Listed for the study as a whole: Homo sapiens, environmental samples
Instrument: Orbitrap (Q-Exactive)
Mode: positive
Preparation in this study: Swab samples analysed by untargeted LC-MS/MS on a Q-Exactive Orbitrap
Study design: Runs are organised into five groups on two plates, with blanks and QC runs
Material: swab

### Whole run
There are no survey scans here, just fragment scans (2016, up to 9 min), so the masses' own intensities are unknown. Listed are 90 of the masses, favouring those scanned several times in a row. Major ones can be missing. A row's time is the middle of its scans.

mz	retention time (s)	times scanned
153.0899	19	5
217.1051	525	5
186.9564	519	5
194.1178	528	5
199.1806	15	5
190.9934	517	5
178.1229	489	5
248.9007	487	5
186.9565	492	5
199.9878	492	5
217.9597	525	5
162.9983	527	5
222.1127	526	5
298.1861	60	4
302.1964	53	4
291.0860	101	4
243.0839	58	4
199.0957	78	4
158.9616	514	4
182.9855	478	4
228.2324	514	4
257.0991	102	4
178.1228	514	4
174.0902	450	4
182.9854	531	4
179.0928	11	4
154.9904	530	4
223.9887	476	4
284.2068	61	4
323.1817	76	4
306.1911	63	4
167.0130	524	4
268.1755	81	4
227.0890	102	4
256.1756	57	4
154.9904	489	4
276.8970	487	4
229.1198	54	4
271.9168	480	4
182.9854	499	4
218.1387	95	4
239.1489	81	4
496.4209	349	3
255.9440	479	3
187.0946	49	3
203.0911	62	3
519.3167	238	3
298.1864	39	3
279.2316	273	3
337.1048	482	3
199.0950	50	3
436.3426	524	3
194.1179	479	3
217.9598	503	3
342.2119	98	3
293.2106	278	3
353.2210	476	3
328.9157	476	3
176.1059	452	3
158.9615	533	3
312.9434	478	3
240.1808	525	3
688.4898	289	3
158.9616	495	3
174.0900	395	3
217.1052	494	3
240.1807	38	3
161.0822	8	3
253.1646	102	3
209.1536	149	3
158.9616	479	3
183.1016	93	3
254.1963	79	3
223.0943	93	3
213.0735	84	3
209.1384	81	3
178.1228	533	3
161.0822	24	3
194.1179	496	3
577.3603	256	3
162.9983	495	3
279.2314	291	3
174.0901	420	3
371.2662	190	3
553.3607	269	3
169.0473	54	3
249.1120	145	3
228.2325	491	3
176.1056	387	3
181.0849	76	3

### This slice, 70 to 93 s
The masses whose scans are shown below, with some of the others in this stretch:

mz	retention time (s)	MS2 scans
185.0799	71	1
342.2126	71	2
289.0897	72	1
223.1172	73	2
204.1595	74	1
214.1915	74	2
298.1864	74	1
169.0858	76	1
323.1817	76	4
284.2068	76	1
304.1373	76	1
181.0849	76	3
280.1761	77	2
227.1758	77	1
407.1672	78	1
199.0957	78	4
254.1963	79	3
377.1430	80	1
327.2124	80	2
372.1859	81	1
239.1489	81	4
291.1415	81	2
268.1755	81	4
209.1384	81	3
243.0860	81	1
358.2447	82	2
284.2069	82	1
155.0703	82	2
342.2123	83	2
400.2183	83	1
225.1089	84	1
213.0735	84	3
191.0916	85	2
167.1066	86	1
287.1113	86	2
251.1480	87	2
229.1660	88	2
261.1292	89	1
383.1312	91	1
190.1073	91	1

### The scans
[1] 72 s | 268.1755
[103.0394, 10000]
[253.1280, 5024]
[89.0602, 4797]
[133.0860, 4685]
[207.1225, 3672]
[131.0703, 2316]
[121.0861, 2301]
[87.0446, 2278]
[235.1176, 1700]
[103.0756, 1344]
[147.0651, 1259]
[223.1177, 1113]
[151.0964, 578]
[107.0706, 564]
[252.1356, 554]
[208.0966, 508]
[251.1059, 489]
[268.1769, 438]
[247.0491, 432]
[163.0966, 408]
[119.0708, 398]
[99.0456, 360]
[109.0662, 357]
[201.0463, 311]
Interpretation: Ion C11H26NO6+, likely [M+NH4]+ of C11H22O6; structure open. Confidence 0.78.
Peak assignments: m/z 87.0446 C4H7O2+; m/z 89.0602 C4H9O2+; m/z 103.0394 C4H7O3+; m/z 103.0756 C5H11O2+; m/z 107.0706 C4H11O3+; m/z 121.0861 C5H13O3+; m/z 147.0651 C6H11O4+; m/z 151.0964 C6H15O4+; m/z 163.0966 C7H15O4+; m/z 207.1225 C9H19O5+ (loss of C2H7NO); m/z 223.1177 C9H19O6+ (loss of C2H7N); m/z 268.1769 C11H26NO6+ precursor

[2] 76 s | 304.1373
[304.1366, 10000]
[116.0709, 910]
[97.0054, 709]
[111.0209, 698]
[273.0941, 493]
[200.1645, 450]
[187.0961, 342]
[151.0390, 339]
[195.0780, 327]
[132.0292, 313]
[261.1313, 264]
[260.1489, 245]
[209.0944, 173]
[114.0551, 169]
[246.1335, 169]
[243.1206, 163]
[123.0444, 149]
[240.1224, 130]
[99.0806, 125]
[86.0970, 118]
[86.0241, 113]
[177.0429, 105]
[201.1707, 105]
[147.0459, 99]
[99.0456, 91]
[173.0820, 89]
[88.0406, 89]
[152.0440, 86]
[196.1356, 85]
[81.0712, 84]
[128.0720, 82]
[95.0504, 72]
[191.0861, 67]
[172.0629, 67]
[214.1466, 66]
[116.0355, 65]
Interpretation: Tentative composition C11H23NNaO7+. Another ion of the same compound would help confirm this. Confidence 0.59.
Peak assignments: m/z 86.0241 C3H4NO2+; m/z 86.0970 C5H12N+; m/z 99.0806 C6H11O+; m/z 114.0551 C5H8NO2+; m/z 116.0355 C4H6NO3+; m/z 116.0709 C5H10NO2+; m/z 123.0444 C7H7O2+; m/z 132.0292 C4H6NO4+; m/z 151.0390 C8H7O3+; m/z 173.0820 C8H13O4+; m/z 187.0961 C9H15O4+; m/z 243.1206 C10H20NaO5+ (loss of CH3NO2); m/z 246.1335 C11H20NO5+; m/z 261.1313 C10H22NaO6+ (loss of HNCO); m/z 273.0941 C10H18NaO7+ (loss of CH5N); m/z 304.1366 C11H23NNaO7+ precursor

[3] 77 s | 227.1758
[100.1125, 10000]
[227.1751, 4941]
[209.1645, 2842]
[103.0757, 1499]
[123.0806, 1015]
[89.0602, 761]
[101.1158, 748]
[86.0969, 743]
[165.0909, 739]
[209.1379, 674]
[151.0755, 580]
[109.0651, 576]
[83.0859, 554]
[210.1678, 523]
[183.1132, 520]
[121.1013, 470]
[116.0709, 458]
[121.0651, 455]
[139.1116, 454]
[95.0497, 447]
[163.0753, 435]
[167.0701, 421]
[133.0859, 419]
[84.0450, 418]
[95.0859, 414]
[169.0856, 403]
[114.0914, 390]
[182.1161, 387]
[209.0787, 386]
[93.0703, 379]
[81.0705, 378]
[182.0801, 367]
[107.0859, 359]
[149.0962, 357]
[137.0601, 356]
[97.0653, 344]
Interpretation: Tentative composition C12H23N2O2+. Confidence 0.83.
Peak assignments: m/z 83.0859 C6H11+; m/z 84.0450 C4H6NO+; m/z 86.0969 C5H12N+; m/z 95.0497 C6H7O+; m/z 95.0859 C7H11+; m/z 100.1125 C6H14N+; m/z 103.0757 C5H11O2+; m/z 109.0651 C7H9O+; m/z 116.0709 C5H10NO2+; m/z 121.0651 C8H9O+; m/z 121.1013 C9H13+; m/z 123.0806 C8H11O+; m/z 139.1116 C9H15O+ (loss of C3H8N2O); m/z 183.1132 C9H15N2O2+ (loss of C3H8); m/z 209.1645 C12H21N2O+ (loss of H2O); m/z 227.1751 C12H23N2O2+ precursor

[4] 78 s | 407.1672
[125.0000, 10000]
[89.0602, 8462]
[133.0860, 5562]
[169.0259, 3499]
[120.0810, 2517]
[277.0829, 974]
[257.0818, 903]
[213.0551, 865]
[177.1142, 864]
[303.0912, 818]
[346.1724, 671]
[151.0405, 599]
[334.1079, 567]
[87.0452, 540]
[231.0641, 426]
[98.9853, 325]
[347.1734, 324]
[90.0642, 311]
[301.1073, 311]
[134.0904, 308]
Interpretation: Low-mass fragments fit 120.0810 C8H10N+, 89.0602 C4H9O2+. Possible markers: 120.0810 (phenylalanine immonium), 89.0602 (polyethylene glycol unit).

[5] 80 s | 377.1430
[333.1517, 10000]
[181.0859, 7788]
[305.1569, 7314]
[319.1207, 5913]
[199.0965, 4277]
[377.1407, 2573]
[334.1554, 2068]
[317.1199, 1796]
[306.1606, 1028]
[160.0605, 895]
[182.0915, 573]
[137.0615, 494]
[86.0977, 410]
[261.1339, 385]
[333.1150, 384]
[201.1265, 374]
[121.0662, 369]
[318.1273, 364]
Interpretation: Ion C14H26NaO10+, likely [M+Na]+ of C14H26O10; structure open. Another ion of the same compound would help confirm this. Confidence 0.77.
Peak assignments: m/z 181.0859 C10H13O3+; m/z 199.0965 C10H15O4+; m/z 305.1569 C12H26NaO7+ (loss of C2O3); m/z 333.1517 C13H26NaO8+ (loss of CO2); m/z 377.1407 C14H26NaO10+ precursor

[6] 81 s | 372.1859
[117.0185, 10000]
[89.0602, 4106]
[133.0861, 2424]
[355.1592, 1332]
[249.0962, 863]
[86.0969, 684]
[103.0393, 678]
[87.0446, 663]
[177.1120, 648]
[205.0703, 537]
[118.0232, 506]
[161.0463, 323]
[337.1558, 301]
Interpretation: Ion C14H30NO10+, likely [M+NH4]+ of C14H26O10; structure open. Confidence 0.88.
Candidates for C14H26O10 [M+NH4]+, with the chance of each: O=C(O)C(=O)OCCOCCOCCOCCOCCOCCO (in silico): 0.22; other: 0.78
Peak assignments: m/z 87.0446 C4H7O2+; m/z 89.0602 C4H9O2+; m/z 103.0393 C4H7O3+; m/z 117.0185 C4H5O4+; m/z 355.1592 C14H27O10+ (loss of NH3)

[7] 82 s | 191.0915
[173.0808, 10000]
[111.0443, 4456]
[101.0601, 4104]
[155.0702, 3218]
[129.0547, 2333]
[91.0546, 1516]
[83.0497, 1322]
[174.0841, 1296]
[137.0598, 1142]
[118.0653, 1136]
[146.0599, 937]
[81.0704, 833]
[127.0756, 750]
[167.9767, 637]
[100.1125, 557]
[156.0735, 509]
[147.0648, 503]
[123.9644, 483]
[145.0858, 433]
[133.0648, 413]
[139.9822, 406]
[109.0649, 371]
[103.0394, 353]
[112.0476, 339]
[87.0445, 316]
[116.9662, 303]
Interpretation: [M+H]+ of C8H14O5; best candidate, uncertain: 6-(2-hydroxyethoxy)-6-oxohexanoic acid, O=C(O)CCCCC(=O)OCCO. Confidence 0.51.
Candidates for C8H14O5 [M+H]+, with the chance of each: 6-(2-hydroxyethoxy)-6-oxohexanoic acid, O=C(O)CCCCC(=O)OCCO: 0.51; 5-(2-hydroxy-1,3-dioxolan-2-yl)pentanoic acid, O=C(O)CCCCC1(O)OCCO1: 0.03; other: 0.46
Peak assignments: m/z 81.0704 C6H9+; m/z 83.0497 C5H7O+; m/z 91.0546 C7H7+; m/z 101.0601 C5H9O2+ (loss of C3H6O3); m/z 111.0443 C6H7O2+; m/z 127.0756 C7H11O2+ (loss of CH2O2 + H2O); m/z 129.0547 C6H9O3+ (loss of C2H6O2); m/z 137.0598 C8H9O2+ (loss of 3 H2O); m/z 145.0858 C7H13O3+ (loss of CH2O2); m/z 147.0648 C6H11O4+ (loss of C2H4O); m/z 155.0702 C8H11O3+ (loss of 2 H2O); m/z 173.0808 C8H13O4+ (loss of H2O)

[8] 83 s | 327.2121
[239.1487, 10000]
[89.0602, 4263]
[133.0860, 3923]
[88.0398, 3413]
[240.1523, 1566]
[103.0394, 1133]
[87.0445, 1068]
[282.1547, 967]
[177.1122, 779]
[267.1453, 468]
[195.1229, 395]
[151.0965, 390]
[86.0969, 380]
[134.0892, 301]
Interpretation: Ion C13H31N2O7+, likely [M+NH4]+ of C13H27NO7; structure open. Confidence 0.80.
Peak assignments: m/z 87.0445 C4H7O2+; m/z 88.0398 C3H6NO2+; m/z 89.0602 C4H9O2+; m/z 103.0394 C4H7O3+; m/z 239.1487 C10H23O6+ (loss of C3H8N2O); m/z 267.1453 C11H23O7+ (loss of C2H8N2); m/z 282.1547 C11H24NO7+ (loss of C2H7N)

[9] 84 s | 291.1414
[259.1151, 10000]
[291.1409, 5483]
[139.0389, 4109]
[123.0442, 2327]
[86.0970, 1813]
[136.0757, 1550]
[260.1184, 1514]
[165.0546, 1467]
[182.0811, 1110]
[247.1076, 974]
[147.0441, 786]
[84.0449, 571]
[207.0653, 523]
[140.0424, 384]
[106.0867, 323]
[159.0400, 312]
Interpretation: Losses from the precursor: CH4O to 259.1151. Low-mass fragments fit 123.0442 C7H7O2+, 86.0970 C5H12N+, 84.0449 C4H6NO+. Possible markers: 86.0970 (leucine or isoleucine immonium).

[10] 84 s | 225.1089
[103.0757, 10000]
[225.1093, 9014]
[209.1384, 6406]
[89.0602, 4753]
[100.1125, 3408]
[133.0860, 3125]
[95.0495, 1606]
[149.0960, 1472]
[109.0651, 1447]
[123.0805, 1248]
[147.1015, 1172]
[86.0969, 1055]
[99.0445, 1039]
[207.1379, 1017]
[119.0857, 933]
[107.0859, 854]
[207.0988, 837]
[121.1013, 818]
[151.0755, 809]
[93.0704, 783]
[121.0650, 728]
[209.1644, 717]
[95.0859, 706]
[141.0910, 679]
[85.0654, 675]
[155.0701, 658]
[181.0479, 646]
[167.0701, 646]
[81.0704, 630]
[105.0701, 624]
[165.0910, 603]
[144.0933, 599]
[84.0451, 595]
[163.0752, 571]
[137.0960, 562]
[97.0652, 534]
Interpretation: Low-mass fragments fit 103.0757 C5H11O2+, 99.0445 C5H7O2+, 97.0652 C6H9O+, 95.0859 C7H11+, 89.0602 C4H9O2+, 85.0654 C5H9O+, 81.0704 C6H9+. Possible markers: 89.0602 (polyethylene glycol unit).

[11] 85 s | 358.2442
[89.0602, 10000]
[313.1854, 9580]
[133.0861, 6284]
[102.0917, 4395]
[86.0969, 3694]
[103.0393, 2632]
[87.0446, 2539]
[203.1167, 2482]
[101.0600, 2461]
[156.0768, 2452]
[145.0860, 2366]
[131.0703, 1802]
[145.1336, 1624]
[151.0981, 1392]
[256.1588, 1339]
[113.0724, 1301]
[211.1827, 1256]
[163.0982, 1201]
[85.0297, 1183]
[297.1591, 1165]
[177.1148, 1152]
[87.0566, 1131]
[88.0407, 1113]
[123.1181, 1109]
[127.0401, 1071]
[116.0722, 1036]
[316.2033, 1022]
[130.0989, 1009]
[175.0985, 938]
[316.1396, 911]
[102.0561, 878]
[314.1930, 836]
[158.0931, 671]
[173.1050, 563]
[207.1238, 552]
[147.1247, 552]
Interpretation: Tentative composition C15H36NO8+. A better scan would help confirm this. Confidence 0.70.
Peak assignments: m/z 87.0446 C4H7O2+; m/z 89.0602 C4H9O2+; m/z 101.0600 C5H9O2+; m/z 103.0393 C4H7O3+; m/z 123.1181 C9H15+; m/z 127.0401 C6H7O3+; m/z 145.0860 C7H13O3+; m/z 313.1854 C13H29O8+ (loss of C2H7N)

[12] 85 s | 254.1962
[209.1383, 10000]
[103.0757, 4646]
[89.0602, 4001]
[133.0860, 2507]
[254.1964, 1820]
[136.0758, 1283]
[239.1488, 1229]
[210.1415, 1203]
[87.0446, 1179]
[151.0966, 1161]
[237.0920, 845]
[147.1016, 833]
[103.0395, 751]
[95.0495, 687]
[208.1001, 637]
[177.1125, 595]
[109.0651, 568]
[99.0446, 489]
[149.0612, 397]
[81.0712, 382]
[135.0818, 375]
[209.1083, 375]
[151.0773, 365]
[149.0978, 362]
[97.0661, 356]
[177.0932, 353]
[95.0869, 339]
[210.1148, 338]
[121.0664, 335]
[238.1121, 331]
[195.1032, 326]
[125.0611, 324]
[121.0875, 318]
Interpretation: Ion C11H28NO5+, likely [M+NH4]+ of C11H24O5; structure open. Confidence 0.73.
Candidates for C11H24O5 [M+NH4]+, with the chance of each: 1-[2-[2-(2-ethoxyethoxy)ethoxy]ethoxy]-2-methoxyethane, CCOCCOCCOCCOCCOC: 0.20; other: 0.80
Peak assignments: m/z 87.0446 C4H7O2+; m/z 89.0602 C4H9O2+; m/z 95.0495 C6H7O+; m/z 99.0446 C5H7O2+; m/z 103.0395 C4H7O3+; m/z 103.0757 C5H11O2+; m/z 109.0651 C7H9O+; m/z 151.0966 C6H15O4+; m/z 209.1383 C9H21O5+ (loss of C2H7N); m/z 254.1964 C11H28NO5+ precursor

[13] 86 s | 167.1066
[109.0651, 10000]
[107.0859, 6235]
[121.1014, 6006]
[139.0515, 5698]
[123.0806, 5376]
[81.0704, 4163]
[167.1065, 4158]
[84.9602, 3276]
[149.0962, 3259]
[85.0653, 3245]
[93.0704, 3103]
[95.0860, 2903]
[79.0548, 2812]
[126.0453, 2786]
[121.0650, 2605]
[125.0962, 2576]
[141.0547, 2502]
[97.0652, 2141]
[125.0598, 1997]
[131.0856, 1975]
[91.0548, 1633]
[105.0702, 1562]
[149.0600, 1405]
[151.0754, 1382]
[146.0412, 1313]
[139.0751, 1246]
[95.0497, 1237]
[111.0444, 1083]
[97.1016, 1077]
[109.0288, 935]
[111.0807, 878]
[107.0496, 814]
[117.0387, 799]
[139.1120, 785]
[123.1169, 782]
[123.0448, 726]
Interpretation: Ion C10H15O2+, likely [M+H]+ of C10H14O2; structure open. Confidence 0.85.
Peak assignments: m/z 79.0548 C6H7+ (loss of C4H8O2); m/z 81.0704 C6H9+ (loss of C4H6O2); m/z 85.0653 C5H9O+ (loss of C5H6O); m/z 91.0548 C7H7+ (loss of C3H8O2); m/z 93.0704 C7H9+ (loss of C3H6O2); m/z 95.0497 C6H7O+ (loss of C4H8O); m/z 95.0860 C7H11+ (loss of C3H4O2); m/z 97.0652 C6H9O+ (loss of C4H6O); m/z 97.1016 C7H13+ (loss of C3H2O2); m/z 105.0702 C8H9+ (loss of C2H6O2); m/z 107.0496 C7H7O+ (loss of C3H8O); m/z 107.0859 C8H11+ (loss of C2H4O2); m/z 109.0288 C6H5O2+ (loss of C4H10); m/z 109.0651 C7H9O+ (loss of C3H6O); m/z 111.0444 C6H7O2+ (loss of C4H8); m/z 111.0807 C7H11O+ (loss of C3H4O); m/z 121.0650 C8H9O+ (loss of C2H6O); m/z 121.1014 C9H13+ (loss of CH2O2); m/z 123.0448 C7H7O2+ (loss of C3H8); m/z 123.0806 C8H11O+ (loss of C2H4O); m/z 123.1169 C9H15+ (loss of CO2); m/z 125.0598 C7H9O2+ (loss of C3H6); m/z 125.0962 C8H13O+ (loss of C2H2O); m/z 131.0856 C10H11+ (loss of 2 H2O); m/z 139.0751 C8H11O2+ (loss of C2H4); m/z 139.1120 C9H15O+ (loss of CO); m/z 149.0962 C10H13O+ (loss of H2O); m/z 151.0754 C9H11O2+ (loss of CH4); m/z 167.1065 C10H15O2+ precursor

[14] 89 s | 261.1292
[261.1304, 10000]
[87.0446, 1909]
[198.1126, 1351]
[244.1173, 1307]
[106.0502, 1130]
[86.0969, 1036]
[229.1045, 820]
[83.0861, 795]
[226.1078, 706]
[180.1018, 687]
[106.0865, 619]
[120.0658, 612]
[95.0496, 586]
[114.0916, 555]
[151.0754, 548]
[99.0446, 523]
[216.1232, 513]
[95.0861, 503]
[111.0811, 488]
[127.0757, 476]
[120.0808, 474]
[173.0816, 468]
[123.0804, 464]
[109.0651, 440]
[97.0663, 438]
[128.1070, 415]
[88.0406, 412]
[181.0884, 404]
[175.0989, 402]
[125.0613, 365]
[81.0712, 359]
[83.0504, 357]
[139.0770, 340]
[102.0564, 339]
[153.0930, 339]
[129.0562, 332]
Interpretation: Losses from the precursor: CH4O to 229.1045. Low-mass fragments fit 111.0811 C7H11O+, 109.0651 C7H9O+, 99.0446 C5H7O2+, 95.0861 C7H11+, 95.0496 C6H7O+, 87.0446 C4H7O2+, 86.0969 C5H12N+, 83.0861 C6H11+. Possible markers: 86.0969 (leucine or isoleucine immonium).

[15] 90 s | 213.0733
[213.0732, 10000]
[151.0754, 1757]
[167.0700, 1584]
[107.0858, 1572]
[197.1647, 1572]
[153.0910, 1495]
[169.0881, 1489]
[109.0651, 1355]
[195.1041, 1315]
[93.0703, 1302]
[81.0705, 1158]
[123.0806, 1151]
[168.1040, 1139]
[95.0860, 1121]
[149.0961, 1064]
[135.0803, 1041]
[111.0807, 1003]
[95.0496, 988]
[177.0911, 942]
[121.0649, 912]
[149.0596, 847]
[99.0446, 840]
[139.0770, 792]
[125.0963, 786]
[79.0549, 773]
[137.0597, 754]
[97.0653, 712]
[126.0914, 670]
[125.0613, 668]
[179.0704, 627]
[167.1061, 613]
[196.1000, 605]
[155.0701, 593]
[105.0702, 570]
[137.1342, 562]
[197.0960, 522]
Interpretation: Comes out with scan 7, and together they fit one molecule, C8H14O5, as [M+H]+ there and [M+Na]+ here. The ion is then C8H14NaO5+.

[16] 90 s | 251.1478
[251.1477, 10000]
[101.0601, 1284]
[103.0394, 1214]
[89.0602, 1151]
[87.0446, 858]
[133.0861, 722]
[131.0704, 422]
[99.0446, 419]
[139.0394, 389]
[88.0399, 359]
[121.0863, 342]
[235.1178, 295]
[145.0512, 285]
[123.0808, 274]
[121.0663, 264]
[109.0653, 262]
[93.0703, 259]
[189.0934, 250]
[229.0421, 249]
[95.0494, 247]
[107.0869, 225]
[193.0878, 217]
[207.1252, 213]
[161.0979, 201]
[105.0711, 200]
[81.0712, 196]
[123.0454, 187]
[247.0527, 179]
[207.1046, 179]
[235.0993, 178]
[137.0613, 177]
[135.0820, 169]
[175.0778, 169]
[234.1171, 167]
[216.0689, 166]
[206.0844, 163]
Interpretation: Low-mass fragments fit 123.0808 C8H11O+, 121.0863 C5H13O3+, 109.0653 C7H9O+, 103.0394 C4H7O3+, 101.0601 C5H9O2+, 95.0494 C6H7O+, 93.0703 C7H9+, 89.0602 C4H9O2+, 88.0399 C3H6NO2+, 87.0446 C4H7O2+. Possible markers: 89.0602 (polyethylene glycol unit).

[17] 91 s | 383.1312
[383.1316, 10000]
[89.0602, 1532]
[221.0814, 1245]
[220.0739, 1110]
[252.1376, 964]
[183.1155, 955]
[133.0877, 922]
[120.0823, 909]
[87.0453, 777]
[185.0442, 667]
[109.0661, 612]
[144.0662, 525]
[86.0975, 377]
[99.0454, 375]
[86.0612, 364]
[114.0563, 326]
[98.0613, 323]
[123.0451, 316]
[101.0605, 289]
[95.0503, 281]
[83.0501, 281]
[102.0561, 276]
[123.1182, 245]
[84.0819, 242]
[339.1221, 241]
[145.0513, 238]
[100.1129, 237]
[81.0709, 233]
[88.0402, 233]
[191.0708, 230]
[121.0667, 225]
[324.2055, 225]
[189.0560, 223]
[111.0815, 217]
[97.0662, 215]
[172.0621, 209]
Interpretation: Low-mass fragments fit 172.0621 C8H6N5+, 145.0513 C7H5N4+, 144.0662 C6H10NO3+, 101.0605 C5H9O2+, 100.1129 C6H14N+, 89.0602 C4H9O2+, 88.0402 C3H6NO2+. Possible markers: 89.0602 (polyethylene glycol unit).

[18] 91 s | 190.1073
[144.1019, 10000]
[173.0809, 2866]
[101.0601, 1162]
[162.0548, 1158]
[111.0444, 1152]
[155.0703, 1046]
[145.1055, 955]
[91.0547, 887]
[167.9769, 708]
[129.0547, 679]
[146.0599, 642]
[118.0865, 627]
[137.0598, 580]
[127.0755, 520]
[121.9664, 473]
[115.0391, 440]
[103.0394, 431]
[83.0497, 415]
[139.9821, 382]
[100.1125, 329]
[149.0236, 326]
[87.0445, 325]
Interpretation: The ion is C8H16NO4+. A better scan would help confirm this. Confidence 0.98.
Peak assignments: m/z 83.0497 C5H7O+; m/z 91.0547 C7H7+; m/z 101.0601 C5H9O2+ (loss of C3H7NO2); m/z 103.0394 C4H7O3+ (loss of C4H9NO); m/z 111.0444 C6H7O2+; m/z 115.0391 C5H7O3+ (loss of C3H9NO); m/z 127.0755 C7H11O2+ (loss of CH5NO2); m/z 129.0547 C6H9O3+ (loss of C2H7NO); m/z 137.0598 C8H9O2+ (loss of 2 H2O + NH3); m/z 155.0703 C8H11O3+ (loss of H2O + NH3); m/z 173.0809 C8H13O4+ (loss of NH3)

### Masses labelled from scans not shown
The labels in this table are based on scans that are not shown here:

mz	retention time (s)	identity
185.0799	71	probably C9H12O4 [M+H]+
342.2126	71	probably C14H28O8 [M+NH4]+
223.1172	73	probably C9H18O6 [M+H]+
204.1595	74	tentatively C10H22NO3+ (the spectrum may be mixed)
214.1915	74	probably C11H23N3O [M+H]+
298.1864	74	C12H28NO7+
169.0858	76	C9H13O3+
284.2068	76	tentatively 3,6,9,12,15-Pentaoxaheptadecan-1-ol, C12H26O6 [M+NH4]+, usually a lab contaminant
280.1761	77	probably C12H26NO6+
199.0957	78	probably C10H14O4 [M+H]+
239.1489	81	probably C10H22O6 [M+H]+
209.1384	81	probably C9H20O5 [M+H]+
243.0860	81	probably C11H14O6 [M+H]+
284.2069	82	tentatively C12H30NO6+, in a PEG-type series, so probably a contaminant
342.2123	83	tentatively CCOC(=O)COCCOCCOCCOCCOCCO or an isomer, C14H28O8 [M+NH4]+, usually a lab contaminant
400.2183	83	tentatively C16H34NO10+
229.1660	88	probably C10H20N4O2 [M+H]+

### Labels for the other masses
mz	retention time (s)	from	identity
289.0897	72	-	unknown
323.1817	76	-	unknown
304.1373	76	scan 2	tentatively C11H23NNaO7+
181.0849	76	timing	probably [M+H-H2O]+ of the molecule that gives 199.0957 (C10H14O4)
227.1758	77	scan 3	tentatively C12H23N2O2+
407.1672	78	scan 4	unknown
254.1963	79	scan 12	probably C11H24O5 [M+NH4]+
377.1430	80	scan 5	probably C14H26O10 [M+Na]+
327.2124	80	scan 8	probably C13H27NO7 [M+NH4]+
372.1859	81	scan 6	probably C14H26O10 [M+NH4]+
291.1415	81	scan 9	unknown
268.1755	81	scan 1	probably C11H22O6 [M+NH4]+
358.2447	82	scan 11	tentatively C15H36NO8+
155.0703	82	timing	probably [M+H-2H2O]+ of the molecule that gives 191.0916 (tentatively 6-(2-hydroxyethoxy)-6-oxohexanoic acid), usually a lab contaminant
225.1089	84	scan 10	unknown
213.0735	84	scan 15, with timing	probably [M+Na]+ of the molecule that gives 191.0916 (tentatively 6-(2-hydroxyethoxy)-6-oxohexanoic acid), usually a lab contaminant
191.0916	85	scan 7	tentatively 6-(2-hydroxyethoxy)-6-oxohexanoic acid, C8H14O5 [M+H]+, usually a lab contaminant
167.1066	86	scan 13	probably C10H14O2 [M+H]+
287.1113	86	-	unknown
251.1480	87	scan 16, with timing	probably [M+Na]+ of the molecule that gives 229.1660 (C10H20N4O2)
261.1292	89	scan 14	unknown
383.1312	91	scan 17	unknown
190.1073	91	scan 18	probably C8H16NO4+

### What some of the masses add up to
- At 78 s, 2 masses probably come from one molecule, C10H14O4: 199.0957 [M+H]+ and 181.0849 [M+H-H2O]+.
- At 85 s, 3 masses probably come from one molecule, tentatively 6-(2-hydroxyethoxy)-6-oxohexanoic acid (C8H14O5), usually a lab contaminant: 191.0916 [M+H]+, 213.0735 [M+Na]+ and 155.0703 [M+H-2H2O]+.
- At 88 s, 2 masses probably come from one molecule, C10H20N4O2: 229.1660 [M+H]+ and 251.1480 [M+Na]+.